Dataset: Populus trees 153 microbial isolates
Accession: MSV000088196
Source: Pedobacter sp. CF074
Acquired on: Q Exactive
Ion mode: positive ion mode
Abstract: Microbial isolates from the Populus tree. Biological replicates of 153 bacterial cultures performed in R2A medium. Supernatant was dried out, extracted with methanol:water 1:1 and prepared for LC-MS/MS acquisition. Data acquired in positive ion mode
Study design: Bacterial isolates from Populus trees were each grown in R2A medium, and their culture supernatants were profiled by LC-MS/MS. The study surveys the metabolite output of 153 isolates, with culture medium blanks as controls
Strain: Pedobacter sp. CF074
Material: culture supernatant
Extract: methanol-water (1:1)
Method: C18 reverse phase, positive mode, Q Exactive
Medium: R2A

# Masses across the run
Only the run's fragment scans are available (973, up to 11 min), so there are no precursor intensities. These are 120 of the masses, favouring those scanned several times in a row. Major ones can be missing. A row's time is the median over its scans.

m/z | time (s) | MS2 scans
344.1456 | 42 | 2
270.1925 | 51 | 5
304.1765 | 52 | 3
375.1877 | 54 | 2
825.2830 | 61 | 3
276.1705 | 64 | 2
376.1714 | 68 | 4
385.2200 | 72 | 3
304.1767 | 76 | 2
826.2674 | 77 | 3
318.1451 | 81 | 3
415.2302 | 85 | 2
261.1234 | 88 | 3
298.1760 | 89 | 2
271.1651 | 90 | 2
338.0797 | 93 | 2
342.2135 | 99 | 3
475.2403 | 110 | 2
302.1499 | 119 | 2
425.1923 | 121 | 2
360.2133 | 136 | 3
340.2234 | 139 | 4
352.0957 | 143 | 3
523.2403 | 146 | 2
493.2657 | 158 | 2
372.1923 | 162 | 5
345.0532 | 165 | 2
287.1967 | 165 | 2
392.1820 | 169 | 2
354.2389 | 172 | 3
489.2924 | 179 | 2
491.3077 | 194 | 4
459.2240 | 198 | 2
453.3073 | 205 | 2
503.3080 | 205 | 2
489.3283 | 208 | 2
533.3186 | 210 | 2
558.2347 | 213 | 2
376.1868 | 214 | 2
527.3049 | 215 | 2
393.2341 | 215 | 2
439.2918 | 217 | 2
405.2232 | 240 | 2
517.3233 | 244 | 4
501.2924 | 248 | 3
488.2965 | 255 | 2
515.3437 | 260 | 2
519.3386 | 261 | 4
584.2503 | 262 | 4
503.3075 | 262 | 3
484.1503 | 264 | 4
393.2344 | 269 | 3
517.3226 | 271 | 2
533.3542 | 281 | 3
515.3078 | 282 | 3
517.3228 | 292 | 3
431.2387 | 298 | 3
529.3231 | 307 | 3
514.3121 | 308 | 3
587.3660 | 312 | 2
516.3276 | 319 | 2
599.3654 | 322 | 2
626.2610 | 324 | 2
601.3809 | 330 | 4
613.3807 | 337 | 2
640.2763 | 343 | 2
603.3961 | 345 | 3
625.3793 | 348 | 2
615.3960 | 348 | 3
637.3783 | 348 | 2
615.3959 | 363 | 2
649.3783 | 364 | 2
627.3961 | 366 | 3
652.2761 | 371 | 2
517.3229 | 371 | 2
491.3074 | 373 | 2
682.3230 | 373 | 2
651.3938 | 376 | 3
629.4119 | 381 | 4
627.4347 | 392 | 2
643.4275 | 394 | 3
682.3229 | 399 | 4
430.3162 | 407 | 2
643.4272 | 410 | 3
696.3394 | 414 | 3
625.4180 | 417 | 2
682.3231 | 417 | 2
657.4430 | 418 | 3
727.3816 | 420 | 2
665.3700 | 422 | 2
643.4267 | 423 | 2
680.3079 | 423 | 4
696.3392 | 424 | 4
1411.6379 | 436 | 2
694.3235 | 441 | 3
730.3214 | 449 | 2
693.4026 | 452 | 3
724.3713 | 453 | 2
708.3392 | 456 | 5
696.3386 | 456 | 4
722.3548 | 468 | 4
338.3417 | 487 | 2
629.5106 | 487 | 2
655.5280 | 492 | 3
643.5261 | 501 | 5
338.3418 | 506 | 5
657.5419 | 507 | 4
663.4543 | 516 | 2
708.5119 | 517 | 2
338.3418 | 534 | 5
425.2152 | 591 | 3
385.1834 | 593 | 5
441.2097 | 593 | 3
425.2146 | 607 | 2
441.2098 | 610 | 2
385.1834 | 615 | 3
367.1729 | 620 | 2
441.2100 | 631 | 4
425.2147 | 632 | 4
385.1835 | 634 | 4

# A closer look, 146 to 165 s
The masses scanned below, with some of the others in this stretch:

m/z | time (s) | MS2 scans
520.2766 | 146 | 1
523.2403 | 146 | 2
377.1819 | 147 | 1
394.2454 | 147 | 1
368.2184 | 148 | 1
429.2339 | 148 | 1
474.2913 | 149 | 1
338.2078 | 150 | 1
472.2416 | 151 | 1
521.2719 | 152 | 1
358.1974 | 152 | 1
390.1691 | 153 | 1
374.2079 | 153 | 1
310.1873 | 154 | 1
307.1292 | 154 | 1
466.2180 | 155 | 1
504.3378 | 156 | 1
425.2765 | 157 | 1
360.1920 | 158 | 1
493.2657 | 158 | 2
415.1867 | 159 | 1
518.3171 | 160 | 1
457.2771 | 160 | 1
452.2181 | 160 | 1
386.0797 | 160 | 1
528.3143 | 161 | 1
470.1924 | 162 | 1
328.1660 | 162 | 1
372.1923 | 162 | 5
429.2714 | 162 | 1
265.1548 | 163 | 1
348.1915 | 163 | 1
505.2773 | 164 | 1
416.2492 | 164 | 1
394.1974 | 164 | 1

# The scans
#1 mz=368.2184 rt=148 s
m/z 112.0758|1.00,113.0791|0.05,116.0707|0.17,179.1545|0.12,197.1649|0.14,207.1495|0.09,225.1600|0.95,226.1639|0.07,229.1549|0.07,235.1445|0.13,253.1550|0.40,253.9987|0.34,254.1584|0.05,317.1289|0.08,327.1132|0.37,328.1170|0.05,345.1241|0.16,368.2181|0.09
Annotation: Likely formula C18H29N3O5 ([M+H]+, ion C18H30N3O5+).
Annotated peaks:
- 368.2181 precursor
- 253.1550 C13H21N2O3+
- 235.1445 C13H19N2O2+
- 229.1549 C11H21N2O3+
- 225.1600 C12H21N2O2+
- 207.1495 C12H19N2O+
- 197.1649 C11H21N2O+
- 179.1545 C11H19N2+
- 116.0707 C5H10NO2+
- 112.0758 C6H10NO+

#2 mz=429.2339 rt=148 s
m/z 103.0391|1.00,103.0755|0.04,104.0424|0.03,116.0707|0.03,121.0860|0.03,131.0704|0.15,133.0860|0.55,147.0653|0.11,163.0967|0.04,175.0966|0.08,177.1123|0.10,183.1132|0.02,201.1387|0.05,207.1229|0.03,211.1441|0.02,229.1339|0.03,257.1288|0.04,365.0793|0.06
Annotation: Ion formula probably C18H37O11+.
Annotated peaks:
- 177.1123 C8H17O4+
- 175.0966 C8H15O4+
- 147.0653 C6H11O4+
- 133.0860 C6H13O3+
- 131.0704 C6H11O3+
- 103.0391 C4H7O3+

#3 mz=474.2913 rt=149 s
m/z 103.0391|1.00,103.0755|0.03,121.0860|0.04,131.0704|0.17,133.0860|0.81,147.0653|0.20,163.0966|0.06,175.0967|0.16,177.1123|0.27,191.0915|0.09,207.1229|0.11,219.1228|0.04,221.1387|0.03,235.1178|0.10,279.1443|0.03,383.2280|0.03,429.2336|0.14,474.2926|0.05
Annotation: Likely formula C20H40O11 ([M+NH4]+, ion C20H44NO11+).
Annotated peaks:
- 474.2926 precursor
- 429.2336 C18H37O11+ loss of C2H7N
- 235.1178 C10H19O6+
- 207.1229 C9H19O5+
- 191.0915 C8H15O5+
- 177.1123 C8H17O4+
- 175.0967 C8H15O4+
- 163.0966 C7H15O4+
- 147.0653 C6H11O4+
- 133.0860 C6H13O3+
- 131.0704 C6H11O3+
- 103.0391 C4H7O3+
Candidates for C20H40O11 [M+NH4]+, with the chance of each:
- CCOC(=O)COCCOCCOCCOCCOCCOCCOCCOCCO (in silico): 19%
- something else: 81%

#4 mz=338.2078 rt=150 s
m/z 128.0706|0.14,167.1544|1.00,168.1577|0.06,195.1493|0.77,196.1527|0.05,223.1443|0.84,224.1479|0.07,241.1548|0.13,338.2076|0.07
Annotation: Likely formula C17H27N3O4 ([M+H]+, ion C17H28N3O4+). Class: Carboxylic acids and derivatives.
Annotated peaks:
- 338.2076 precursor
- 241.1548 C12H21N2O3+ loss of C5H7NO
- 223.1443 C12H19N2O2+
- 195.1493 C11H19N2O+
- 167.1544 C10H19N2+
- 128.0706 C6H10NO2+

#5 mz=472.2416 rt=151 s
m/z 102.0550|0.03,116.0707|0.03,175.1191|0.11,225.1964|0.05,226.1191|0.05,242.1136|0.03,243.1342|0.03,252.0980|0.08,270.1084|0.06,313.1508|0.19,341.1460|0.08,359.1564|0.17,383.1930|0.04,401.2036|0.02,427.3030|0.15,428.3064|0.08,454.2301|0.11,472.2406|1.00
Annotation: Ion formula probably C20H34N5O8+. A better scan would help confirm this.
Annotated peaks:
- 472.2406 precursor
- 454.2301 C20H32N5O7+ loss of H2O
- 401.2036 C17H29N4O7+ loss of C3H5NO
- 383.1930 C17H27N4O6+ loss of C3H7NO2
- 359.1564 C14H23N4O7+
- 341.1460 C14H21N4O6+
- 313.1508 C13H21N4O5+
- 270.1084 C11H16N3O5+
- 252.0980 C11H14N3O4+
- 243.1342 C11H19N2O4+
- 242.1136 C10H16N3O4+
- 226.1191 C10H16N3O3+
- 225.1964 C13H25N2O+
- 175.1191 C6H15N4O2+
- 116.0707 C5H10NO2+
- 102.0550 C4H8NO2+

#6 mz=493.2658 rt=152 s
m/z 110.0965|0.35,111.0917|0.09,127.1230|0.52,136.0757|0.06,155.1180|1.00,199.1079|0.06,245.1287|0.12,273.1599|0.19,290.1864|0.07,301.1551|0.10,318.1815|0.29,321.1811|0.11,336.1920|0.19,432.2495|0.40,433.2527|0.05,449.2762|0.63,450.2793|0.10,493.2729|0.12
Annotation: Mass differences fit CO2 to 449.2762. Low-mass fragments fit 155.1180 C8H15N2O+, 136.0757 C8H10NO+, 127.1230 C7H15N2+, 111.0917 C6H11N2+, 110.0965 C7H12N+. Formula candidates: C24H37N4O7+, score 0.30.

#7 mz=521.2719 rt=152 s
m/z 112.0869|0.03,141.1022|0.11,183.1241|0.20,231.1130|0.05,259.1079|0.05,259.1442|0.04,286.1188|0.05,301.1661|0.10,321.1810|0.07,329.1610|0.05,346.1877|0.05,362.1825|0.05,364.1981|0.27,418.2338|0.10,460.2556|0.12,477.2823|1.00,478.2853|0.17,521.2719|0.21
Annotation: Ion formula probably C24H37N6O7+.
Annotated peaks:
- 521.2719 precursor
- 477.2823 C23H37N6O5+ loss of CO2
- 460.2556 C23H34N5O5+ loss of CH3NO2
- 418.2338 C22H32N3O5+
- 364.1981 C17H26N5O4+
- 362.1825 C17H24N5O4+
- 346.1877 C17H24N5O3+
- 329.1610 C17H21N4O3+
- 321.1810 C17H25N2O4+
- 301.1661 C16H21N4O2+
- 286.1188 C15H16N3O3+
- 259.1442 C15H19N2O2+
- 259.1079 C14H15N2O3+
- 231.1130 C13H15N2O2+
- 183.1241 C8H15N4O+
- 141.1022 C7H13N2O+

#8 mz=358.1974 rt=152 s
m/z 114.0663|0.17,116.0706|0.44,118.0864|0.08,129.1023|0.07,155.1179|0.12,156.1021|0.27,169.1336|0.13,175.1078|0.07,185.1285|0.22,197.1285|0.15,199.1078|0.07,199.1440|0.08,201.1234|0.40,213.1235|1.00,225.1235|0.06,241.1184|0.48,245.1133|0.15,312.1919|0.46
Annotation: Likely formula C16H27N3O6 ([M+H]+, ion C16H28N3O6+). Class: Carboxylic acids and derivatives.
Annotated peaks:
- 312.1919 C15H26N3O4+ loss of CH2O2
- 245.1133 C10H17N2O5+
- 241.1184 C11H17N2O4+
- 225.1235 C11H17N2O3+
- 213.1235 C10H17N2O3+
- 201.1234 C9H17N2O3+
- 199.1440 C10H19N2O2+
- 199.1078 C9H15N2O3+
- 197.1285 C10H17N2O2+
- 185.1285 C9H17N2O2+
- 175.1078 C7H15N2O3+
- 169.1336 C9H17N2O+
- 156.1021 C8H14NO2+
- 155.1179 C8H15N2O+
- 129.1023 C6H13N2O+
- 118.0864 C5H12NO2+
- 116.0706 C5H10NO2+
- 114.0663 C4H8N3O+

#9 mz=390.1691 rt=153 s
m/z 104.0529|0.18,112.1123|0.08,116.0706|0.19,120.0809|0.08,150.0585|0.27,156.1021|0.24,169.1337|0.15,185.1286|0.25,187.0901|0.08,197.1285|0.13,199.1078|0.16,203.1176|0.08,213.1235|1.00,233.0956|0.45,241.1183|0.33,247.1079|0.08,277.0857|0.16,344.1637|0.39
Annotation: Mass differences fit CH2O2 to 344.1637. Formula candidates: C16H28N3O6S+, score 0.79. The first would be C16H27N3O6S as [M+H]+. Under C16H28N3O6S+: peaks explained: 344.1637 C15H26N3O4S+, 277.0857 C10H17N2O5S+, 247.1079 C13H15N2O3+, 241.1183 C11H17N2O4+, 233.0956 C9H17N2O3S+, 213.1235 C10H17N2O3+, 203.1176 C12H15N2O+, 199.1078 C9H15N2O3+, 197.1285 C10H17N2O2+, 187.0901 C8H15N2OS+, 185.1286 C9H17N2O2+, 169.1337 C9H17N2O+, 156.1021 C8H14NO2+, 150.0585 C5H12NO2S+, 120.0809 C8H10N+, 116.0706 C5H10NO2+, 112.1123 C7H14N+, 104.0529 C4H10NS+.

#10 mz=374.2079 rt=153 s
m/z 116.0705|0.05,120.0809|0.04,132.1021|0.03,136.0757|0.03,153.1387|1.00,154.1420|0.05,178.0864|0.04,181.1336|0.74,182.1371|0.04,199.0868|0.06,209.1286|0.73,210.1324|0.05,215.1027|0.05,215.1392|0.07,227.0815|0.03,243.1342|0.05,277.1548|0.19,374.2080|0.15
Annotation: Ion formula probably C20H28N3O4+. This ion alone may not settle the call.
Annotated peaks:
- 374.2080 precursor
- 277.1548 C15H21N2O3+ loss of C5H7NO
- 243.1342 C11H19N2O4+
- 215.1392 C10H19N2O3+
- 215.1027 C9H15N2O4+
- 209.1286 C11H17N2O2+
- 199.0868 C12H11N2O+
- 181.1336 C10H17N2O+
- 178.0864 C10H12NO2+
- 153.1387 C9H17N2+
- 116.0705 C5H10NO2+

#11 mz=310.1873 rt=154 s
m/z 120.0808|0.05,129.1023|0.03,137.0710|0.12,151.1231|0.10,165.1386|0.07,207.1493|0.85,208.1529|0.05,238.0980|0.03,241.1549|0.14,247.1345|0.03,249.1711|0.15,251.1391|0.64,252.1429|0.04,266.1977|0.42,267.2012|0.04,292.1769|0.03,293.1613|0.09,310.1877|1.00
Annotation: Likely formula C14H23N5O3 ([M+H]+, ion C14H24N5O3+).
Annotated peaks:
- 310.1877 precursor
- 293.1613 C14H21N4O3+ loss of NH3
- 266.1977 C13H24N5O+ loss of CO2
- 251.1391 C13H19N2O3+ loss of CH5N3
- 249.1711 C13H21N4O+ loss of CH3NO2
- 241.1549 C12H21N2O3+ loss of C2H3N3
- 207.1493 C12H19N2O+
- 165.1386 C10H17N2+
- 151.1231 C9H15N2+
- 137.0710 C7H9N2O+
- 120.0808 C8H10N+

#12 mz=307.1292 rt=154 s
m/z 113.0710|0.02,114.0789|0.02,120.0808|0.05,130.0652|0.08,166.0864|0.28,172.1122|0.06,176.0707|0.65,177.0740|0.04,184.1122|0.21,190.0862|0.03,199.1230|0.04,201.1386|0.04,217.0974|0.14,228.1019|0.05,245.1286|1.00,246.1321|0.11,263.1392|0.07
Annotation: Likely formula C15H18N2O5 ([M+H]+, ion C15H19N2O5+).
Annotated peaks:
- 263.1392 C14H19N2O3+ loss of CO2
- 245.1286 C14H17N2O2+ loss of CH2O3
- 228.1019 C14H14NO2+ loss of CH5NO3
- 217.0974 C12H13N2O2+ loss of C3H6O3
- 201.1386 C13H17N2+
- 199.1230 C13H15N2+
- 184.1122 C13H14N+
- 176.0707 C10H10NO2+
- 172.1122 C12H14N+
- 166.0864 C9H12NO2+
- 130.0652 C9H8N+
- 120.0808 C8H10N+
Candidates for C15H18N2O5 [M+H]+, with the chance of each:
- O=C(O)C(Cc1ccccc1)NC(=O)C1CCCN1C(=O)O: 27%
- Carbobenzoxyglycyl-proline, O=C(NCC(=O)N1CCCC1C(=O)O)OCc1ccccc1: 6%
- something else: 67%

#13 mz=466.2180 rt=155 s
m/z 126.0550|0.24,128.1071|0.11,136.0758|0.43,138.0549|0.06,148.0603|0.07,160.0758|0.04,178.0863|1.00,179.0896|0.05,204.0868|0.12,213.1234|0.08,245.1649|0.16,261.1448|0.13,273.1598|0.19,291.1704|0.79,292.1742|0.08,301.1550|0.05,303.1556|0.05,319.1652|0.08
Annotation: Likely formula C22H31N3O8 ([M+H]+, ion C22H32N3O8+). Class: Polypeptides.
Annotated peaks:
- 319.1652 C17H23N2O4+
- 303.1556 C13H23N2O6+
- 301.1550 C17H21N2O3+
- 291.1704 C16H23N2O3+
- 273.1598 C16H21N2O2+
- 261.1448 C11H21N2O5+
- 245.1649 C15H21N2O+
- 213.1234 C10H17N2O3+
- 204.0868 C8H14NO5+
- 178.0863 C10H12NO2+
- 160.0758 C10H10NO+
- 148.0603 C5H10NO4+
- 138.0549 C7H8NO2+
- 136.0758 C8H10NO+
- 128.1071 C7H14NO+
- 126.0550 C6H8NO2+

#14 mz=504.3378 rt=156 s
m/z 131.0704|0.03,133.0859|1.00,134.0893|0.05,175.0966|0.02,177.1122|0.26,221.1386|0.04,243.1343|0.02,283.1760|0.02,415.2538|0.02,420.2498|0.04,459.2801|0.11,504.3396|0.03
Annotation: Likely formula C22H46O11 ([M+NH4]+, ion C22H50NO11+).
Annotated peaks:
- 504.3396 precursor
- 459.2801 C20H43O11+ loss of C2H7N
- 221.1386 C10H21O5+
- 177.1122 C8H17O4+
- 133.0859 C6H13O3+
Candidates for C22H46O11 [M+NH4]+, with the chance of each:
- CCOCCOCCOCCOCCOCCOCCOCCOCCOCCOCCO: 22%
- something else: 78%

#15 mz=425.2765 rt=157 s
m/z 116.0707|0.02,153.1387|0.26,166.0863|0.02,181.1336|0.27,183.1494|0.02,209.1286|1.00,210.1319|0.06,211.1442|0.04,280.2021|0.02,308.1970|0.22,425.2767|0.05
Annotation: Likely formula C21H36N4O5 ([M+H]+, ion C21H37N4O5+).
Annotated peaks:
- 425.2767 precursor
- 308.1970 C16H26N3O3+
- 211.1442 C11H19N2O2+
- 209.1286 C11H17N2O2+
- 181.1336 C10H17N2O+
- 153.1387 C9H17N2+

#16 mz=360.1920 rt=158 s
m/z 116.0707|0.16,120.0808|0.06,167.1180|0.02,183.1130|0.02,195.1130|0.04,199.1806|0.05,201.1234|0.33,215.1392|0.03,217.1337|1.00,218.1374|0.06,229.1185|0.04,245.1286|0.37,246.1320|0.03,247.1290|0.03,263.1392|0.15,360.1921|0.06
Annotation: [M+H]+ of C19H25N3O4; a weak lead is Pro-Phe-Pro, O=C(NC(Cc1ccccc1)C(=O)N1CCCC1C(=O)O)C1CCCN1 or something close to it. Class: Polypeptides.
Annotated peaks:
- 360.1921 precursor
- 263.1392 C14H19N2O3+ loss of C5H7NO
- 245.1286 C14H17N2O2+
- 229.1185 C10H17N2O4+
- 217.1337 C13H17N2O+
- 201.1234 C9H17N2O3+
- 120.0808 C8H10N+
- 116.0707 C5H10NO2+

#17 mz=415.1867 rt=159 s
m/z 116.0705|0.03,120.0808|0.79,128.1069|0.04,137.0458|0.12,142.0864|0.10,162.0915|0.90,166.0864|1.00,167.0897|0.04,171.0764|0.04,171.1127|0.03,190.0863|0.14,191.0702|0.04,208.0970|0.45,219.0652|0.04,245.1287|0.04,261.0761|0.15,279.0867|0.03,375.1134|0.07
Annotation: The ion is C22H27N2O6+. Class: Carboxylic acids and derivatives.
Annotated peaks:
- 261.0761 C14H13O5+
- 245.1287 C14H17N2O2+
- 219.0652 C12H11O4+
- 208.0970 C11H14NO3+
- 190.0863 C11H12NO2+
- 166.0864 C9H12NO2+
- 162.0915 C10H12NO+
- 142.0864 C7H12NO2+
- 120.0808 C8H10N+

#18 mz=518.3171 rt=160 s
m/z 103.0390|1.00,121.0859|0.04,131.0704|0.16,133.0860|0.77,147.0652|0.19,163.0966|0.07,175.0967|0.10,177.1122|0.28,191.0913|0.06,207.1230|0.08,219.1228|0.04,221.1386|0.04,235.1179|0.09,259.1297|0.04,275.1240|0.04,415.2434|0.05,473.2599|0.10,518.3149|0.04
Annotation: Likely formula C22H44O12 ([M+NH4]+, ion C22H48NO12+).
Annotated peaks:
- 518.3149 precursor
- 473.2599 C20H41O12+ loss of C2H7N
- 235.1179 C10H19O6+
- 207.1230 C9H19O5+
- 191.0913 C8H15O5+
- 177.1122 C8H17O4+
- 175.0967 C8H15O4+
- 163.0966 C7H15O4+
- 147.0652 C6H11O4+
- 133.0860 C6H13O3+
- 131.0704 C6H11O3+
- 103.0390 C4H7O3+
Candidates for C22H44O12 [M+NH4]+, with the chance of each:
- CCOC(=O)COCCOCCOCCOCCOCCOCCOCCOCCOCCO (in silico): 12%
- something else: 88%

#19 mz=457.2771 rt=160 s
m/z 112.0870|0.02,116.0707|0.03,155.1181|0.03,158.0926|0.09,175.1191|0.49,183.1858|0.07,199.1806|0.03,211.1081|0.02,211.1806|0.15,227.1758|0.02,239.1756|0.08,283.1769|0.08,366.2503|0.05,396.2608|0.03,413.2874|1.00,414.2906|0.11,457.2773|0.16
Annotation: Ion formula probably C19H41N2O10+. This ion alone may not settle the call.
Annotated peaks:
- 457.2773 precursor
- 413.2874 C18H41N2O8+ loss of CO2
- 239.1756 C13H23N2O2+
- 211.1806 C12H23N2O+
- 183.1858 C11H23N2+

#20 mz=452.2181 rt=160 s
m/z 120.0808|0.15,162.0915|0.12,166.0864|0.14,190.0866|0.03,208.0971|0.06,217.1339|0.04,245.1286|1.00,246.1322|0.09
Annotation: Ion formula probably C25H30N3O5+.
Annotated peaks:
- 245.1286 C14H17N2O2+
- 208.0971 C11H14NO3+
- 166.0864 C9H12NO2+
- 162.0915 C10H12NO+
- 120.0808 C8H10N+

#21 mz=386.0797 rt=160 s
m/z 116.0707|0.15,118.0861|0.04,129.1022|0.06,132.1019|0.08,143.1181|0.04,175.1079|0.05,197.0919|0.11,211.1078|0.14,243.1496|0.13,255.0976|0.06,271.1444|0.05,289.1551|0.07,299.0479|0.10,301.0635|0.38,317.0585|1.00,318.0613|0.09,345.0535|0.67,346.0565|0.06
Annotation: Low-mass fragments fit 132.1019 C6H14NO2+, 129.1022 C6H13N2O+, 116.0707 C5H10NO2+.

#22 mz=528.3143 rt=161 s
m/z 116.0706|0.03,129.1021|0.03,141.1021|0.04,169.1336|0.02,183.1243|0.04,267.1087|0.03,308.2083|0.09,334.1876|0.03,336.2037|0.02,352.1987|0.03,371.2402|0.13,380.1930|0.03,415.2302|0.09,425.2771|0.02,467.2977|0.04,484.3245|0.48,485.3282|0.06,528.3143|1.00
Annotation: Mass differences fit CO2 to 484.3245. Low-mass fragments fit 141.1021 C7H13N2O+, 129.1021 C6H13N2O+, 116.0706 C5H10NO2+.

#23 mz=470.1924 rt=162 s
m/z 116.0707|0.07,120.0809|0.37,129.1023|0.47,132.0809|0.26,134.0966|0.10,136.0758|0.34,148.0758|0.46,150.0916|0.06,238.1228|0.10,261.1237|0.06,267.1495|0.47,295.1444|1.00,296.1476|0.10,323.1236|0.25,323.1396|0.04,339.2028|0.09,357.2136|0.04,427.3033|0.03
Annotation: Likely formula C24H27N3O7 ([M+H]+, ion C24H28N3O7+).
Annotated peaks:
- 323.1396 C19H19N2O3+
- 323.1236 C15H19N2O6+
- 295.1444 C18H19N2O2+
- 267.1495 C17H19N2O+
- 261.1237 C14H17N2O3+
- 238.1228 C16H16NO+
- 150.0916 C9H12NO+
- 148.0758 C9H10NO+
- 136.0758 C8H10NO+
- 134.0966 C9H12N+
- 132.0809 C9H10N+
- 129.1023 C6H13N2O+
- 120.0809 C8H10N+
- 116.0707 C5H10NO2+

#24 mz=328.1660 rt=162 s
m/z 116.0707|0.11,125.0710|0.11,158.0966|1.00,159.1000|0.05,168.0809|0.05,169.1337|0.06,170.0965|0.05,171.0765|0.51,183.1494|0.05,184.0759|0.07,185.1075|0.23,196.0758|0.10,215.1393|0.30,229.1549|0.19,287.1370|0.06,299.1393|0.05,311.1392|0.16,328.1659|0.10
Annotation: Likely formula C18H21N3O3 ([M+H]+, ion C18H22N3O3+). Class: Harmala alkaloids.
Annotated peaks:
- 328.1659 precursor
- 311.1392 C18H19N2O3+ loss of NH3
- 299.1393 C17H19N2O3+ loss of CH3N
- 196.0758 C13H10NO+
- 185.1075 C12H13N2+
- 184.0759 C12H10NO+
- 171.0765 C7H11N2O3+
- 170.0965 C12H12N+
- 169.1337 C9H17N2O+
- 168.0809 C12H10N+
- 158.0966 C11H12N+
- 125.0710 C6H9N2O+
- 116.0707 C5H10NO2+
Candidates for C18H21N3O3 [M+H]+, with the chance of each:
- CC1NC(C(=O)N2CCCC2C(=O)O)Cc2c1[nH]c1ccccc21 (in silico): 17%
- something else: 83%

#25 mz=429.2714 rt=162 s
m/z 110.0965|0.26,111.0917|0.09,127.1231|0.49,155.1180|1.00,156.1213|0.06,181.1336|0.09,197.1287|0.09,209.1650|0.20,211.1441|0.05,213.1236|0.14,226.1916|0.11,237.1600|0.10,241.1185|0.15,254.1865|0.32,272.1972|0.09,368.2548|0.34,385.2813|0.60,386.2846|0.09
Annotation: Ion formula probably C20H37N4O6+.
Annotated peaks:
- 385.2813 C19H37N4O4+ loss of CO2
- 368.2548 C19H34N3O4+ loss of CH3NO2
- 272.1972 C13H26N3O3+
- 254.1865 C13H24N3O2+
- 241.1185 C11H17N2O4+
- 237.1600 C13H21N2O2+
- 226.1916 C12H24N3O+
- 213.1236 C10H17N2O3+
- 211.1441 C11H19N2O2+
- 209.1650 C12H21N2O+
- 197.1287 C10H17N2O2+
- 181.1336 C10H17N2O+
- 155.1180 C8H15N2O+
- 127.1231 C7H15N2+
- 111.0917 C6H11N2+
- 110.0965 C7H12N+

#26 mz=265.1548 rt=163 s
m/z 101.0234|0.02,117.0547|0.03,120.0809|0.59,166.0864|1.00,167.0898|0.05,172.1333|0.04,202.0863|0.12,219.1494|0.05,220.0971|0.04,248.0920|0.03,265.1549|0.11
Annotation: Likely formula C14H20N2O3 ([M+H]+, ion C14H21N2O3+). Class: Carboxylic acids and derivatives.
Annotated peaks:
- 265.1549 precursor
- 219.1494 C13H19N2O+ loss of CH2O2
- 202.0863 C12H12NO2+
- 166.0864 C9H12NO2+ loss of C5H9NO
- 120.0809 C8H10N+
Candidates for C14H20N2O3 [M+H]+, with the chance of each:
- Valylphenylalanine, CC(C)C(N)C(=O)NC(Cc1ccccc1)C(=O)O: 14%
- 2-(5-aminopentanoylamino)-3-phenylpropanoic acid, NCCCCC(=O)NC(Cc1ccccc1)C(=O)O: 4%
- something else: 82%

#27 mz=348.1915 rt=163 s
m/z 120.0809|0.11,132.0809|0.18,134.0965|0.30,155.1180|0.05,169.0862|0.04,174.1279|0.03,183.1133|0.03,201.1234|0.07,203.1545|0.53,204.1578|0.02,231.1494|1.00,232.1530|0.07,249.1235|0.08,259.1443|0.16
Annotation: Formula candidates: C18H26N3O4+, score 0.60. The first would be C18H25N3O4 as [M+H]+. Under C18H26N3O4+: fragments: 259.1443 C15H19N2O2+, 249.1235 C13H17N2O3+, 231.1494 C14H19N2O+, 203.1545 C13H19N2+, 201.1234 C9H17N2O3+, 155.1180 C8H15N2O+, 134.0965 C9H12N+, 132.0809 C9H10N+, 120.0809 C8H10N+.

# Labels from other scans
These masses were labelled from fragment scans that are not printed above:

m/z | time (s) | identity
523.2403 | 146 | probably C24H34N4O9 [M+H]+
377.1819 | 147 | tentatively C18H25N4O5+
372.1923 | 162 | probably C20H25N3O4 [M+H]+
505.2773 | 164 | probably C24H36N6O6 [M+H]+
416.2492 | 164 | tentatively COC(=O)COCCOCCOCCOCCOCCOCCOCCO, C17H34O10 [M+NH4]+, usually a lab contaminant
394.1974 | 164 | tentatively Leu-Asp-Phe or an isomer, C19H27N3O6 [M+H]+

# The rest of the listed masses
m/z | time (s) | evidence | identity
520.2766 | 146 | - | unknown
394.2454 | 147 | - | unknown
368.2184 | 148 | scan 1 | probably C18H29N3O5 [M+H]+
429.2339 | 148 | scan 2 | tentatively C18H37O11+
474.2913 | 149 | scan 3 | probably C20H40O11 [M+NH4]+, in a PEG-type series, so probably a contaminant
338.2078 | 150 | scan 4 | probably C17H27N3O4 [M+H]+
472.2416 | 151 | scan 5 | tentatively C20H34N5O8+
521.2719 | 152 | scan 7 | tentatively C24H37N6O7+
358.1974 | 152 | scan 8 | probably C16H27N3O6 [M+H]+
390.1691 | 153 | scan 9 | unknown
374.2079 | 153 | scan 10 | tentatively C20H28N3O4+
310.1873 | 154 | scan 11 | probably C14H23N5O3 [M+H]+
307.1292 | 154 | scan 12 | probably C15H18N2O5 [M+H]+
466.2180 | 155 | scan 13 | probably C22H31N3O8 [M+H]+
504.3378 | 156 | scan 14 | probably C22H46O11 [M+NH4]+, in a PEG-type series, so probably a contaminant
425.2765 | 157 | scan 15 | probably C21H36N4O5 [M+H]+
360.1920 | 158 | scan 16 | tentatively Pro-Phe-Pro or an isomer, C19H25N3O4 [M+H]+
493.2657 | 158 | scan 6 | unknown
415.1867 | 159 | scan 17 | C22H27N2O6+
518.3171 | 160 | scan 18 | probably C22H44O12 [M+NH4]+, in a PEG-type series, so probably a contaminant
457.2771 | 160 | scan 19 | tentatively C19H41N2O10+
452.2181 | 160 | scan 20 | tentatively C25H30N3O5+
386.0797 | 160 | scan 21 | unknown
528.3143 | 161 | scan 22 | unknown
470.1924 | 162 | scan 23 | probably C24H27N3O7 [M+H]+
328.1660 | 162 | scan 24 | probably C18H21N3O3 [M+H]+
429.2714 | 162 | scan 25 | tentatively C20H37N4O6+
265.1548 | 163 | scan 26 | probably C14H20N2O3 [M+H]+
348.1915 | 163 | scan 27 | unknown